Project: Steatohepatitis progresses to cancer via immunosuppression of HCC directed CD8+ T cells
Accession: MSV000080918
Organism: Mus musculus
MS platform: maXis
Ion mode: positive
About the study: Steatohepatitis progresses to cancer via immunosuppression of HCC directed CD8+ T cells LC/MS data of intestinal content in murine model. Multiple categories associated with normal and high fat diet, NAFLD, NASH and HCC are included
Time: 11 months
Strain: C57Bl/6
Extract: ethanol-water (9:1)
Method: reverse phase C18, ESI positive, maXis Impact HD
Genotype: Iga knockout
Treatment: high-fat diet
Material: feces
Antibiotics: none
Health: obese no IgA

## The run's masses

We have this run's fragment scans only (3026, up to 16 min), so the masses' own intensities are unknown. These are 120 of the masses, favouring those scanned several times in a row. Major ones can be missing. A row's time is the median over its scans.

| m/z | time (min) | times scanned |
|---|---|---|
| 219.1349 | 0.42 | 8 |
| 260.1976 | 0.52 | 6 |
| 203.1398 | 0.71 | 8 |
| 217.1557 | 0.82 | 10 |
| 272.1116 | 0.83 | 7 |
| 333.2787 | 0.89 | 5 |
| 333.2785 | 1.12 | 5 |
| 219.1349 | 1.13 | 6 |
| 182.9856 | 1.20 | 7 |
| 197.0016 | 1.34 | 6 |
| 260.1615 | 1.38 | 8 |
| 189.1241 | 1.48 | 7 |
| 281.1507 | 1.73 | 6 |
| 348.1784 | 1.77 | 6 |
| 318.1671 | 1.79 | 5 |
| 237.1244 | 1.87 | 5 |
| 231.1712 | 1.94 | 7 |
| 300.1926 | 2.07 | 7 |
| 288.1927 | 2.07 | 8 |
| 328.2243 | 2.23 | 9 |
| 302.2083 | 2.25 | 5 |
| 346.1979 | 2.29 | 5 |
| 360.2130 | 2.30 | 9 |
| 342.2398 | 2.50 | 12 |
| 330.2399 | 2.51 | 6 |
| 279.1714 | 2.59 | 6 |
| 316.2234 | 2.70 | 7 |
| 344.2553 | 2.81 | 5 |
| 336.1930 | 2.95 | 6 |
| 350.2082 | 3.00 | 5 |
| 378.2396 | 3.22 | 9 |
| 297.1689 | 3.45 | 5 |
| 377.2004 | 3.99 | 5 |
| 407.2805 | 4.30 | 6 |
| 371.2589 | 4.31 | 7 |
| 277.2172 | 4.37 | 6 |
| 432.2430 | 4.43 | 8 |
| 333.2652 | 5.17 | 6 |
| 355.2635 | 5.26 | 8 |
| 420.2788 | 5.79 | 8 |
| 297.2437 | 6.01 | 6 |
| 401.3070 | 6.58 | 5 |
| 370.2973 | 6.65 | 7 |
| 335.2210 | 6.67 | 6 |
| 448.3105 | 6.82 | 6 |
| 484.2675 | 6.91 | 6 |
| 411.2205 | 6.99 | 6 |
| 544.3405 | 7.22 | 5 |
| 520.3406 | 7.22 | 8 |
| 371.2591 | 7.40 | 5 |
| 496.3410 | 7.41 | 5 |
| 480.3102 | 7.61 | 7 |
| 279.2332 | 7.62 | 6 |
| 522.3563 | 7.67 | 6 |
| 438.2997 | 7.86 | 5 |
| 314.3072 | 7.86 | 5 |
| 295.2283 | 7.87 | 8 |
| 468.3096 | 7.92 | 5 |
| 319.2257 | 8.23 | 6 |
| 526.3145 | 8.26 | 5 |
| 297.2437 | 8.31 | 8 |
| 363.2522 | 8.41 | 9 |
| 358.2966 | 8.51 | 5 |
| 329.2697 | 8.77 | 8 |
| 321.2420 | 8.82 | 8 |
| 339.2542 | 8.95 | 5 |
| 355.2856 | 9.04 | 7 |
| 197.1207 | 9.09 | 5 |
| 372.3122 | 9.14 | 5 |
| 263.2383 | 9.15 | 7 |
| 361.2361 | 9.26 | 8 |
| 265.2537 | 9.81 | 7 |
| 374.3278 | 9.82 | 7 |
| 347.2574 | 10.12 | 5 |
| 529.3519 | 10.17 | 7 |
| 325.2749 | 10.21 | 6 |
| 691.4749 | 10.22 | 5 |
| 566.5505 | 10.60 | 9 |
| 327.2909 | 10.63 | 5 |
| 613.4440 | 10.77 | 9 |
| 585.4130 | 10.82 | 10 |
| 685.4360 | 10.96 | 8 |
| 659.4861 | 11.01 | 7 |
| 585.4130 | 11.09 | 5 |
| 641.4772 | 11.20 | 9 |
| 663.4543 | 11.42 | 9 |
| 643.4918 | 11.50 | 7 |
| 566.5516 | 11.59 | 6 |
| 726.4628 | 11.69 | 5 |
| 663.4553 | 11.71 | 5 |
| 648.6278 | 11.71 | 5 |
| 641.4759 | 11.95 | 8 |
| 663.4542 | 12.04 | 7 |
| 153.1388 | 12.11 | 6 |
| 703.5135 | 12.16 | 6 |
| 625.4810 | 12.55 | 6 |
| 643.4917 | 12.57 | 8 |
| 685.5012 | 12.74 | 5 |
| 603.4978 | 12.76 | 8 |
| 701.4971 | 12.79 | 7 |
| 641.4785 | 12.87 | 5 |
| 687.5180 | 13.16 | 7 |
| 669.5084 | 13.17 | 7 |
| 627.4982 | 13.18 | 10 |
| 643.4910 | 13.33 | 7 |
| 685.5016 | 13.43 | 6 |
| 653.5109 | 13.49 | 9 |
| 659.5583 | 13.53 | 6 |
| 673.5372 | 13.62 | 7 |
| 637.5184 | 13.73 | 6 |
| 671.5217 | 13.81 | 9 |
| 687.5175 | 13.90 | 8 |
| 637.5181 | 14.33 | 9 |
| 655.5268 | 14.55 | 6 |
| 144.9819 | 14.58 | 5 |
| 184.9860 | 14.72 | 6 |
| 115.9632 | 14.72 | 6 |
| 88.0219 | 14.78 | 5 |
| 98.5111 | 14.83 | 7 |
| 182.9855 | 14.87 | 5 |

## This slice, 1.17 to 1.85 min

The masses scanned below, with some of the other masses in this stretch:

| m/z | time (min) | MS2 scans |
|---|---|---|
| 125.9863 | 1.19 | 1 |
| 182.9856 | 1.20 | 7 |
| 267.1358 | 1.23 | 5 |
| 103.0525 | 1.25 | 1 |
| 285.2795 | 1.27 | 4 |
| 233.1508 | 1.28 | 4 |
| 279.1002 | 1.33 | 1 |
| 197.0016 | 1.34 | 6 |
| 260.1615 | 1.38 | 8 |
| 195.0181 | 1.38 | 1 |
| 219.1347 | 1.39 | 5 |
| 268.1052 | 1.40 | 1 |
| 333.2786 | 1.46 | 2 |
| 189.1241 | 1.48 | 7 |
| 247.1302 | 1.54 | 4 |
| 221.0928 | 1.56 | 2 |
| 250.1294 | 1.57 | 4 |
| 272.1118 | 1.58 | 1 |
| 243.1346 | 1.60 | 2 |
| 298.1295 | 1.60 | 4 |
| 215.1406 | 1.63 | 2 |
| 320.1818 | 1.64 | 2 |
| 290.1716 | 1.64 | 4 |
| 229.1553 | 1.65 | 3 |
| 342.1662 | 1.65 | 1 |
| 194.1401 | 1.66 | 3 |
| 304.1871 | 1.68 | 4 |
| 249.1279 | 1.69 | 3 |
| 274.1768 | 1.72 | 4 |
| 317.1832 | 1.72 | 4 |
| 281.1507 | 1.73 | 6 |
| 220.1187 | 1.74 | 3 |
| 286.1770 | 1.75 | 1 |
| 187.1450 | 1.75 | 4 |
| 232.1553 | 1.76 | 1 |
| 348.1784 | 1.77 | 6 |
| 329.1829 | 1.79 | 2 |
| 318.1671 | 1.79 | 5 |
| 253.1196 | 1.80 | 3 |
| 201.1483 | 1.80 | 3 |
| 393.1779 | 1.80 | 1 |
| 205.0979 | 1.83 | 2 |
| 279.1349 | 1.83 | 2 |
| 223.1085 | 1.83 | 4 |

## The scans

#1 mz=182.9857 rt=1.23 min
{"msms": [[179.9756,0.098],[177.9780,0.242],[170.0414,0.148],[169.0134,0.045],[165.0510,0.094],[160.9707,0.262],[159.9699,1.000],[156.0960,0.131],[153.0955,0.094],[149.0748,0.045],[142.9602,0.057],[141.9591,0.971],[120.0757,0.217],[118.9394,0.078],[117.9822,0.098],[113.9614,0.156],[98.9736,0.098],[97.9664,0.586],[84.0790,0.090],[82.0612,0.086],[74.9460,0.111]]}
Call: Likely inorganic or metal-containing ion. (p = 0.80)

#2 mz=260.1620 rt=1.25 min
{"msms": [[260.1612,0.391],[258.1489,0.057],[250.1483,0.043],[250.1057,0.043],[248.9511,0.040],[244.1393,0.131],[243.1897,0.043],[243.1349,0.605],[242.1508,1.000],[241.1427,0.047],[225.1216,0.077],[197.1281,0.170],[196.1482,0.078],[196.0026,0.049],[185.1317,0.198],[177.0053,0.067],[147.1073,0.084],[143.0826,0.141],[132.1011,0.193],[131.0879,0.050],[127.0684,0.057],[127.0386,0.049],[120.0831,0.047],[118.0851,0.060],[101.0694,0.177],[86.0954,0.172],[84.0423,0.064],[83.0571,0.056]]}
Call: The ion is C11H22N3O4+. (p = 0.94). Class: Carboxylic acids and derivatives. A better scan would help confirm this.
Fragment ions:
  260.1612: C11H22N3O4+ (precursor)
  243.1349: C11H19N2O4+ (NH3 lost)
  242.1508: C11H20N3O3+ (H2O lost)
  197.1281: C10H17N2O2+ (CH5NO2 lost)
  143.0826: C6H11N2O2+
  132.1011: C6H14NO2+
  127.0386: C6H7O3+
  86.0954: C5H12N+
Structure candidates, most likely first:
  Pyroglutamylleucine, CC(C)CC(NC(=O)C1CCC(=O)N1)C(=O)O as [M+NH4]+: 25%
  2-amino-6-[[(2R)-2-amino-5-oxopentanoyl]amino]hexanoic acid, NC(CCCCNC(=O)C(N)CCC=O)C(=O)O as [M+H]+: 5%
  other: 70%

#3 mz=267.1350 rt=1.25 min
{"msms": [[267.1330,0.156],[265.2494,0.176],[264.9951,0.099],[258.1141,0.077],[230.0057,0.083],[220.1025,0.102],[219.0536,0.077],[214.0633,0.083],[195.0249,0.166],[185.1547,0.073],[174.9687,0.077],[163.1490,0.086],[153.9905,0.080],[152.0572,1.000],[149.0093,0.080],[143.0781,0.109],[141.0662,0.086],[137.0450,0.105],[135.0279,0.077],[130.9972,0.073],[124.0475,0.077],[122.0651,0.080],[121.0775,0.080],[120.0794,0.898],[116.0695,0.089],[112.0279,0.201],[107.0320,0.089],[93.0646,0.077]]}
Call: Ion formula probably C13H19N2O4+. A better scan would help confirm this.

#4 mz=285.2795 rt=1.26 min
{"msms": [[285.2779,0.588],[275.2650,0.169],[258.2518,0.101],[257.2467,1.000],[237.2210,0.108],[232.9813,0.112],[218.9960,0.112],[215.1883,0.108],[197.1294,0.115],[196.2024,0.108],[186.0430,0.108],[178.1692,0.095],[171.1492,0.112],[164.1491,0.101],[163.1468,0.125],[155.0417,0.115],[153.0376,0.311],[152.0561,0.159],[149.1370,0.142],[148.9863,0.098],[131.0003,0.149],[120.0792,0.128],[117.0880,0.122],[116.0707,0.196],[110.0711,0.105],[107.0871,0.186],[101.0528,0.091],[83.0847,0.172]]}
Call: Neutral losses: C2H4 to 257.2467. By mass alone: 83.0847 C6H11+. No confident formula. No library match.

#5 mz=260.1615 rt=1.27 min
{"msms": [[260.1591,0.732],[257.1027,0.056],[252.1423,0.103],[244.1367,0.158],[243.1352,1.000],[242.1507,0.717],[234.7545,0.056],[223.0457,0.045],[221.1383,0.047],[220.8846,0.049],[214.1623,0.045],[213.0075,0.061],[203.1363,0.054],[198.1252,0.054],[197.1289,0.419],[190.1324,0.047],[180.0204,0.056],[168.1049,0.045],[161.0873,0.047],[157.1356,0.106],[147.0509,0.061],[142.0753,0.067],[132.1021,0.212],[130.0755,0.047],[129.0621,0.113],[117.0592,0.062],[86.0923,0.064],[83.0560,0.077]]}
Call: Likely formula C11H21N3O4 ([M+H]+, ion C11H22N3O4+). A better scan would help confirm this. (p = 0.74).
Fragment ions:
  260.1591: C11H22N3O4+ (precursor)
  243.1352: C11H19N2O4+ (NH3 lost)
  242.1507: C11H20N3O3+ (H2O lost)
  197.1289: C10H17N2O2+ (CH5NO2 lost)
  132.1021: C6H14NO2+

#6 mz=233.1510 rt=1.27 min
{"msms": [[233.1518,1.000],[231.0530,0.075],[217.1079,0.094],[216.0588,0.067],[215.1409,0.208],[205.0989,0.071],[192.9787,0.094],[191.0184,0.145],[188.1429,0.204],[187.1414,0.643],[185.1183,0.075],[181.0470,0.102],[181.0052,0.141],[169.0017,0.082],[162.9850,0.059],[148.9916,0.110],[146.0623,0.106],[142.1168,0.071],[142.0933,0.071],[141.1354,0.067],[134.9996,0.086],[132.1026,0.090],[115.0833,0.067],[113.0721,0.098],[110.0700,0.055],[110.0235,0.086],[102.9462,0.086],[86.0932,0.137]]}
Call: Neutral losses: H2O to 215.1409. By mass alone: 132.1026 C6H14NO2+, 113.0721 C5H9N2O+. No confident formula. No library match.

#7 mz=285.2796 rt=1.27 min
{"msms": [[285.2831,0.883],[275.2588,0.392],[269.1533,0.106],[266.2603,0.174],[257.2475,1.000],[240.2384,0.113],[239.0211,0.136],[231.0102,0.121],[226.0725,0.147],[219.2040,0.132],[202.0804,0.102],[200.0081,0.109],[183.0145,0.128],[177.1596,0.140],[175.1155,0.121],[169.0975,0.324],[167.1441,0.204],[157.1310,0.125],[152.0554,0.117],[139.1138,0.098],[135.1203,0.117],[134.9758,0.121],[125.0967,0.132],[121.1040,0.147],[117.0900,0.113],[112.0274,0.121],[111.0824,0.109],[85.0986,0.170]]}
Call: Neutral losses: C2H4 to 257.2475. No confident formula. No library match.

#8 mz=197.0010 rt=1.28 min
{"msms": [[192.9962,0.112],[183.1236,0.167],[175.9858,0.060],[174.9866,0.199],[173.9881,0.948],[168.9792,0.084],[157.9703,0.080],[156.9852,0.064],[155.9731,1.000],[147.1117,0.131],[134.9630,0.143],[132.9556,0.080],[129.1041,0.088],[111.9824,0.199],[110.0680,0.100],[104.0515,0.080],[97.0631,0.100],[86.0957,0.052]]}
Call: Likely inorganic or metal-containing ion. (p = 0.80)

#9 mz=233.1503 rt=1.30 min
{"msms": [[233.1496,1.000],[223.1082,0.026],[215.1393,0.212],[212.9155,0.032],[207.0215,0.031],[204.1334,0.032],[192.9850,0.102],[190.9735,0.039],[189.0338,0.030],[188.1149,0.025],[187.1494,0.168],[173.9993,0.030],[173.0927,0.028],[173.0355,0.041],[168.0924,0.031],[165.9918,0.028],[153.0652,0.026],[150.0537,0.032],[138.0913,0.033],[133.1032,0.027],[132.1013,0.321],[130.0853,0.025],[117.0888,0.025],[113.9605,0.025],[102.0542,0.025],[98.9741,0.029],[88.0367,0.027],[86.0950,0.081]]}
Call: Likely formula C10H20N2O4 ([M+H]+, ion C10H21N2O4+). (p = 0.91). Class: Carboxylic acids and derivatives.
Fragment ions:
  233.1496: C10H21N2O4+ (precursor)
  215.1393: C10H19N2O3+ (H2O lost)
  173.0927: C7H13N2O3+ (C3H8O lost)
  153.0652: C7H9N2O2+
  138.0913: C8H12NO+
  132.1013: C6H14NO2+
  130.0853: C6H12NO2+
  102.0542: C4H8NO2+
Structure candidates for C10H20N2O4 [M+H]+, most likely first:
  Threonylleucine, CC(C)CC(NC(=O)C(N)C(C)O)C(=O)O: 14%
  2-[(3-amino-2-hydroxybutanoyl)amino]-4-methylpentanoic acid, CC(C)CC(NC(=O)C(O)C(C)N)C(=O)O: 12%
  other: 74%

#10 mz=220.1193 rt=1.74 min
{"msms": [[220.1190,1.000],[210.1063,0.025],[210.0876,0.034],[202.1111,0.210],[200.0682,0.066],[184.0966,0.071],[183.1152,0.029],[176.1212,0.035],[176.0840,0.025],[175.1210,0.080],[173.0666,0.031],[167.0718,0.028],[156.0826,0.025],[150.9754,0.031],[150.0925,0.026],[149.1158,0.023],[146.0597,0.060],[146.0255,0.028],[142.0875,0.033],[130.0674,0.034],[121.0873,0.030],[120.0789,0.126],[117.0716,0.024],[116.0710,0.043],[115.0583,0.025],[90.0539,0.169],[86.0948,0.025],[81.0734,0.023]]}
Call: Ion formula probably C9H18NO5+.

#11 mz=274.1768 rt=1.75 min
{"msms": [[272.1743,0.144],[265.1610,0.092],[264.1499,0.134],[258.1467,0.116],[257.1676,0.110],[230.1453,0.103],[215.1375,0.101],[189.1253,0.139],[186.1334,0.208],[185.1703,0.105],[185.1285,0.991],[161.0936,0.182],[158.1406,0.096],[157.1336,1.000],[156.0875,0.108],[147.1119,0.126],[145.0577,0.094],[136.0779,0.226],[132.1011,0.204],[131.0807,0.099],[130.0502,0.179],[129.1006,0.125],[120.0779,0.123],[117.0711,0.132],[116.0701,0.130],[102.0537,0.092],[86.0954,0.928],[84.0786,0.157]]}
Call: Likely formula C12H23N3O4 ([M+H]+, ion C12H24N3O4+). (p = 0.85).
Fragment ions:
  189.1253: C11H15N3+•
  185.1285: C9H17N2O2+ (C3H7NO2 lost)
  157.1336: C8H17N2O+
  147.1119: C6H15N2O2+
  132.1011: C6H14NO2+
  131.0807: C5H11N2O2+
  130.0502: C5H8NO3+
  116.0701: C5H10NO2+
  86.0954: C5H12N+

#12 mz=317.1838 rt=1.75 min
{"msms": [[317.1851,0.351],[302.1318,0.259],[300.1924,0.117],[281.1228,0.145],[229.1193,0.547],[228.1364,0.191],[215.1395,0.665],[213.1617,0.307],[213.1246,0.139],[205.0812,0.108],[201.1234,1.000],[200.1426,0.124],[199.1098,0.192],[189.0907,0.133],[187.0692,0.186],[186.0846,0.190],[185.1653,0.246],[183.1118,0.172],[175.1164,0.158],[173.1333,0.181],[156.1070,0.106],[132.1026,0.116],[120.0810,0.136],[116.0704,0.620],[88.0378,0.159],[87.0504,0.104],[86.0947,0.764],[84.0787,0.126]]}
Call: Likely formula C13H24N4O5 ([M+H]+, ion C13H25N4O5+). (p = 0.80).
Fragment ions:
  317.1851: C13H25N4O5+ (precursor)
  229.1193: C10H17N2O4+ (C3H8N2O lost)
  215.1395: C10H19N2O3+
  213.1246: C10H17N2O3+
  205.0812: C7H13N2O5+
  201.1234: C9H17N2O3+
  199.1098: C12H13N3+•
  185.1653: C10H21N2O+
  183.1118: C9H15N2O2+
  132.1026: C6H14NO2+
  120.0810: C8H10N+
  116.0704: C5H10NO2+

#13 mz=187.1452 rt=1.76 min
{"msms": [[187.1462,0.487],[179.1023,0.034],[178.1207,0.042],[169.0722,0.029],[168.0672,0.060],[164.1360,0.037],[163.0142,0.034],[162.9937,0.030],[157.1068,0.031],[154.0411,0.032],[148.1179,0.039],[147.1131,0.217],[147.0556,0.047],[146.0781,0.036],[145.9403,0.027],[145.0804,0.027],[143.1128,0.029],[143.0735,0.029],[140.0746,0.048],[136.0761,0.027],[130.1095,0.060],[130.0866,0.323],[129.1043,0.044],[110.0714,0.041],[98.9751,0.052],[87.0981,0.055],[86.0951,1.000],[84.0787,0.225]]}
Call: The ion is C9H19N2O2+. A better scan would help confirm this.

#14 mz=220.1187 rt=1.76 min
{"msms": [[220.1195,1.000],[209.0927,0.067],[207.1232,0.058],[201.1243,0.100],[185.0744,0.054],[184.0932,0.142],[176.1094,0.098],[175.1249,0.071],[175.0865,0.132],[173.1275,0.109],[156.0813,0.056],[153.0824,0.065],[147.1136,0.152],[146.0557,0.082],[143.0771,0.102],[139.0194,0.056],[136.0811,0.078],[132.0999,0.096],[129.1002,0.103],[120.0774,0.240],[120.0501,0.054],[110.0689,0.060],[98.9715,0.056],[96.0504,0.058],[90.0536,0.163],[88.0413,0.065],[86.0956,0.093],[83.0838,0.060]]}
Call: Ion formula probably C9H18NO5+.

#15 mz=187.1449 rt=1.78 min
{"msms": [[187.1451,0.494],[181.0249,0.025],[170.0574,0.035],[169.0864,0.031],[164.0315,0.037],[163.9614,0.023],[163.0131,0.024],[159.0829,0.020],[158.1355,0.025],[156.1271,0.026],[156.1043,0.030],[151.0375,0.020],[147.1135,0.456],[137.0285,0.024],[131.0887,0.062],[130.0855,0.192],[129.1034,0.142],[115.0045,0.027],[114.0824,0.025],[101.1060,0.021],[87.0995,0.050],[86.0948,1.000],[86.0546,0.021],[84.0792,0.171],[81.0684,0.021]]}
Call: The ion is C9H19N2O2+. A better scan would help confirm this.

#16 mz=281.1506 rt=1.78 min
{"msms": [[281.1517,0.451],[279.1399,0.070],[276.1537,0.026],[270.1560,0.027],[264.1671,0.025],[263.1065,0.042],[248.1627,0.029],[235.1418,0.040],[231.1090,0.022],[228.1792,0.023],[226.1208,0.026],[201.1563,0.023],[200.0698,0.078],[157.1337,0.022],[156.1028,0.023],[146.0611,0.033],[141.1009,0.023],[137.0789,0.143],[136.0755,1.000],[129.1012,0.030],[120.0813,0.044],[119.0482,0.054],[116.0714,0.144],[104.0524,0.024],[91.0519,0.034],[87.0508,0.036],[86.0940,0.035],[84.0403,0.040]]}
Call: [M+H]+ of C14H20N2O4; a weak lead is Tyrosyl-Valine, CC(C)C(NC(=O)C(N)Cc1ccc(O)cc1)C(=O)O or something close to it. (p = 0.58). Class: Carboxylic acids and derivatives.
Fragment ions:
  281.1517: C14H21N2O4+ (precursor)
  200.0698: C12H10NO2+
  136.0755: C8H10NO+
  120.0813: C8H10N+
  119.0482: C8H7O+
  116.0714: C5H10NO2+
Structure candidates for C14H20N2O4 [M+H]+, most likely first:
  Tyrosyl-Valine, CC(C)C(NC(=O)C(N)Cc1ccc(O)cc1)C(=O)O: 22%
  CCCC(NC(=O)C(N)Cc1ccc(O)cc1)C(=O)O (in silico): 3%
  other: 75%

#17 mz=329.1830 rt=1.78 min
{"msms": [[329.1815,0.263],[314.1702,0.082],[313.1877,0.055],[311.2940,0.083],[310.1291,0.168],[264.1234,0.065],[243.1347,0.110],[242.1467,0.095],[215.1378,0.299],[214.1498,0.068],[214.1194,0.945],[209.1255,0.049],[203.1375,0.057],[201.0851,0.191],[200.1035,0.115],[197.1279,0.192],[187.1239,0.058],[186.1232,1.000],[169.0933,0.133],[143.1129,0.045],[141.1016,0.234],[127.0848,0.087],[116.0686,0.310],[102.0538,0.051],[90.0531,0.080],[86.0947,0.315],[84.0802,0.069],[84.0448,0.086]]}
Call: Likely formula C14H24N4O5 ([M+H]+, ion C14H25N4O5+). (p = 0.75).
Fragment ions:
  329.1815: C14H25N4O5+ (precursor)
  243.1347: C11H19N2O4+ (C3H6N2O lost)
  215.1378: C10H19N2O3+
  214.1194: C9H16N3O3+
  200.1035: C8H14N3O3+
  197.1279: C10H17N2O2+
  186.1232: C8H16N3O2+
  141.1016: C7H13N2O+
  84.0802: C5H10N+
  84.0448: C4H6NO+
Structure candidates for C14H24N4O5 [M+H]+, most likely first:
  Asn-Val-Pro, CC(C)C(NC(=O)C(N)CC(N)=O)C(=O)N1CCCC1C(=O)O: 19%
  other: 81%

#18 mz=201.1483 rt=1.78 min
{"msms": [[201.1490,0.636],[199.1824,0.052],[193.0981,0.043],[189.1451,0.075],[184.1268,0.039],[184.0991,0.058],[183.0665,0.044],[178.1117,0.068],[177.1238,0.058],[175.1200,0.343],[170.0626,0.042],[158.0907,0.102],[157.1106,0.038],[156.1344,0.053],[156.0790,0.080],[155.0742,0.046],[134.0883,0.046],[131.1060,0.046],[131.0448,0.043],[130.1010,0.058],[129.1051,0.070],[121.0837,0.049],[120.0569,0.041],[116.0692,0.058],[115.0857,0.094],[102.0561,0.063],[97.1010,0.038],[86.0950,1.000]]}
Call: No confident formula. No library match.

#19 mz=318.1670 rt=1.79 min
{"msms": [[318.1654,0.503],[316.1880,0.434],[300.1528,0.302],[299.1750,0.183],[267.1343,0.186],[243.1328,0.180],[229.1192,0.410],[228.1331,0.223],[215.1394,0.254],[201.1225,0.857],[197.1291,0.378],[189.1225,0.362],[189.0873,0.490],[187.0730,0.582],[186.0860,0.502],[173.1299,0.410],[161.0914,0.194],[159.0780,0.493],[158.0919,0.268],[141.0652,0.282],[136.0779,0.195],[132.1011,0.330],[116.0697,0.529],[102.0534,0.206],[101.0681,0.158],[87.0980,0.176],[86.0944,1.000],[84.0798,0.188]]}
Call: Likely formula C13H23N3O6 ([M+H]+, ion C13H24N3O6+). (p = 0.73).
Fragment ions:
  318.1654: C13H24N3O6+ (precursor)
  243.1328: C11H19N2O4+ (C2H5NO2 lost)
  229.1192: C10H17N2O4+ (C3H7NO2 lost)
  228.1331: C10H18N3O3+ (C3H6O3 lost)
  215.1394: C10H19N2O3+
  201.1225: C9H17N2O3+
  197.1291: C10H17N2O2+
  189.1225: C8H17N2O3+
  189.0873: C7H13N2O4+
  187.0730: C10H9N3O+•
  161.0914: C6H13N2O3+
  159.0780: C9H9N3+•
  158.0919: C6H12N3O2+
  141.0652: C6H9N2O2+
  132.1011: C6H14NO2+
  116.0697: C5H10NO2+
  84.0798: C5H10N+
Structure candidates for C13H23N3O6 [M+H]+, most likely first:
  Gly-Glu-Leu, CC(C)CC(NC(=O)C(CCC(=O)O)NC(=O)CN)C(=O)O: 7%
  Leu-Asp-Ala, CC(C)CC(N)C(=O)NC(CC(=O)O)C(=O)NC(C)C(=O)O: 6%
  Leu-Glu-Gly, CC(C)CC(N)C(=O)NC(CCC(=O)O)C(=O)NCC(=O)O: 4%
  Ala-Asp-Leu, CC(C)CC(NC(=O)C(CC(=O)O)NC(=O)C(C)N)C(=O)O: 3%
  Ile-Asp-Ala, CCC(C)C(N)C(=O)NC(CC(=O)O)C(=O)NC(C)C(=O)O: 3%
  other: 77%

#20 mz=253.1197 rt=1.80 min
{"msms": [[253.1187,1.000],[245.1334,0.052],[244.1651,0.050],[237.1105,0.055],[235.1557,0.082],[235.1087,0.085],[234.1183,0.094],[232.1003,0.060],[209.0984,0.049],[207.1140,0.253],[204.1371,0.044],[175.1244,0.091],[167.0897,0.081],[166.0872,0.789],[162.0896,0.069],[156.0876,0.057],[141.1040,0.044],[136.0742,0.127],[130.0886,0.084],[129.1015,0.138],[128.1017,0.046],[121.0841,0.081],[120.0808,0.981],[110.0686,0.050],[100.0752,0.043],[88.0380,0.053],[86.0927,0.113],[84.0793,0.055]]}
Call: [M+H]+ of C12H16N2O4; probably Ser-phe, NC(CO)C(=O)NC(Cc1ccccc1)C(=O)O or a near isomer. (p = 0.71). Class: Carboxylic acids and derivatives.
Fragment ions:
  253.1187: C12H17N2O4+ (precursor)
  235.1087: C12H15N2O3+ (H2O lost)
  207.1140: C11H15N2O2+ (CH2O2 lost)
  166.0872: C9H12NO2+ (C3H5NO2 lost)
  129.1015: C6H13N2O+
  120.0808: C8H10N+
  100.0752: C5H10NO+

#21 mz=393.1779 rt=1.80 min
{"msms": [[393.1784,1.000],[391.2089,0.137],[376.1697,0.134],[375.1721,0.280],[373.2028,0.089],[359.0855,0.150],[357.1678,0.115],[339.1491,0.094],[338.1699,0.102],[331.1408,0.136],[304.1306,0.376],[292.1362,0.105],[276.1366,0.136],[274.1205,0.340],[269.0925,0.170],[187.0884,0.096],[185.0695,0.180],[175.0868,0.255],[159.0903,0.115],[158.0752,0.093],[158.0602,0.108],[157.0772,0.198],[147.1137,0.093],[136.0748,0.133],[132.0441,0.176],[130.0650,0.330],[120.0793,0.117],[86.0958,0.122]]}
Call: By mass alone: 130.0650 C9H8N+, 86.0958 C5H12N+. Often a marker: 130.0650 (indole methylene), 86.0958 (leucine or isoleucine immonium); isomers are possible. No confident formula. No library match.

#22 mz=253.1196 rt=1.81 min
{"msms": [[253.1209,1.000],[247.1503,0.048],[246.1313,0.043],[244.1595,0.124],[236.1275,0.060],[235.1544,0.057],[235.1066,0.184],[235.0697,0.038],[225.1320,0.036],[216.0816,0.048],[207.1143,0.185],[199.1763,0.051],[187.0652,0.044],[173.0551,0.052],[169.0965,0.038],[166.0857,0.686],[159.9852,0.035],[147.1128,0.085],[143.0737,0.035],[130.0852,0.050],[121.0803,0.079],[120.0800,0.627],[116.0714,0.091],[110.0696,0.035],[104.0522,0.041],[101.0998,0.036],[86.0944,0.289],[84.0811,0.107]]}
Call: Neutral losses: CH2O2 to 207.1143. By mass alone: 173.0551 C6H9N2O4+, 116.0714 C5H10NO2+, 84.0811 C5H10N+. Often a marker: 84.0811 (lysine or pipecolate immonium); isomers are possible. No confident formula. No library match.

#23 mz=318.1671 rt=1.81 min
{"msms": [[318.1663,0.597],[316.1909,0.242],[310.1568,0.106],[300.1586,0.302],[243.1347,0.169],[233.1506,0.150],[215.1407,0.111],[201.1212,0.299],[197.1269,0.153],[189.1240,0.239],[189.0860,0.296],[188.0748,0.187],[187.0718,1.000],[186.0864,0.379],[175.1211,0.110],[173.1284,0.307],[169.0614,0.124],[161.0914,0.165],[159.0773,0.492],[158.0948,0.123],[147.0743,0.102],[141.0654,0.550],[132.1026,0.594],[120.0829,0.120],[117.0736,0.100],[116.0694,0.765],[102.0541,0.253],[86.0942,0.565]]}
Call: Likely formula C13H23N3O6 ([M+H]+, ion C13H24N3O6+). A better scan would help confirm this. (p = 0.91).
Fragment ions:
  318.1663: C13H24N3O6+ (precursor)
  243.1347: C11H19N2O4+ (C2H5NO2 lost)
  233.1506: C10H21N2O4+ (C3H3NO2 lost)
  189.1240: C8H17N2O3+
  189.0860: C7H13N2O4+
  187.0718: C7H11N2O4+
  186.0864: C7H12N3O3+
  173.1284: C8H17N2O2+
  169.0614: C7H9N2O3+
  161.0914: C6H13N2O3+
  159.0773: C6H11N2O3+
  141.0654: C6H9N2O2+
  132.1026: C6H14NO2+
  102.0541: C4H8NO2+

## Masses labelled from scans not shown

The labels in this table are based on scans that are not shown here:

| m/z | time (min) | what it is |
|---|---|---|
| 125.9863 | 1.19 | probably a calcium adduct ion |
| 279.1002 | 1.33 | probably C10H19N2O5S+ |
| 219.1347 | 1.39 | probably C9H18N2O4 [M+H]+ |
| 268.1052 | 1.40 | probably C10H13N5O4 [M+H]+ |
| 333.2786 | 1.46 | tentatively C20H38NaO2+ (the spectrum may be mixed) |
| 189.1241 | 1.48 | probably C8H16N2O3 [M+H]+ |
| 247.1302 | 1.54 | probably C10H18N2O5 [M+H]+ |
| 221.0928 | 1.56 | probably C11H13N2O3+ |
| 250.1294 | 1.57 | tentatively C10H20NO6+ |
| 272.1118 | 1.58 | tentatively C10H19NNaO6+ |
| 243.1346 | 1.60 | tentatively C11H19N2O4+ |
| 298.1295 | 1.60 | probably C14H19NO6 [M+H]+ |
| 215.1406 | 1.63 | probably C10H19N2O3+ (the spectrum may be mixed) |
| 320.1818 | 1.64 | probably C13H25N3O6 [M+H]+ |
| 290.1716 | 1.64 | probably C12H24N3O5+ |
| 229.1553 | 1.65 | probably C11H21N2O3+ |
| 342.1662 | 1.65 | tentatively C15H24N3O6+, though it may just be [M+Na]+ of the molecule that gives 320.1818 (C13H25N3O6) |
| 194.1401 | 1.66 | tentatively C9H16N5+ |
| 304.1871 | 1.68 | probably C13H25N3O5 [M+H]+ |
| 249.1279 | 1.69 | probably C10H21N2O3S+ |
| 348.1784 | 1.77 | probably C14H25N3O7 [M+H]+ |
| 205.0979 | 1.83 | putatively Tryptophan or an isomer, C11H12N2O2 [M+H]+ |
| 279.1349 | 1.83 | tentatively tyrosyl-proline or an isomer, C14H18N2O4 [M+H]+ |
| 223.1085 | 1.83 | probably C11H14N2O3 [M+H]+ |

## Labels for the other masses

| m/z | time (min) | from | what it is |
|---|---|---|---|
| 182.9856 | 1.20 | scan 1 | probably an inorganic or metal-containing ion |
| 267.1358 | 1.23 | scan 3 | tentatively C13H19N2O4+ |
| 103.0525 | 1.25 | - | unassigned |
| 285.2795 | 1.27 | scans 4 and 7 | unassigned |
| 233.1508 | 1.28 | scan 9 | probably C10H20N2O4 [M+H]+ |
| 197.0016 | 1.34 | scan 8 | probably an inorganic or metal-containing ion |
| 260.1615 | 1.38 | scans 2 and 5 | probably C11H21N3O4 [M+H]+ |
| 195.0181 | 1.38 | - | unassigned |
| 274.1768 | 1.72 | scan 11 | probably C12H23N3O4 [M+H]+ |
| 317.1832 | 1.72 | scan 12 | probably C13H24N4O5 [M+H]+ |
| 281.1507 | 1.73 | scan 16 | tentatively Tyrosyl-Valine or an isomer, C14H20N2O4 [M+H]+ |
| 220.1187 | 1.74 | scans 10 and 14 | tentatively C9H18NO5+ |
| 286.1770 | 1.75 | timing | probably [M+H-H2O]+ of the molecule that gives 304.1871 (C13H25N3O5) |
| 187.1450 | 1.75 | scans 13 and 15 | probably C9H19N2O2+ |
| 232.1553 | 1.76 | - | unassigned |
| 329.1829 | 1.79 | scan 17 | probably C14H24N4O5 [M+H]+ |
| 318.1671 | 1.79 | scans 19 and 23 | probably C13H23N3O6 [M+H]+ |
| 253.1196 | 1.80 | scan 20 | likely Ser-phe or an isomer, C12H16N2O4 [M+H]+ |
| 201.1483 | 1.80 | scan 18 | unassigned |
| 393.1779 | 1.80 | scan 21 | unassigned |

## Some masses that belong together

- At 1.68 min, 2 masses probably come from one molecule, C13H25N3O5: 304.1871 [M+H]+ and 286.1770 [M+H-H2O]+.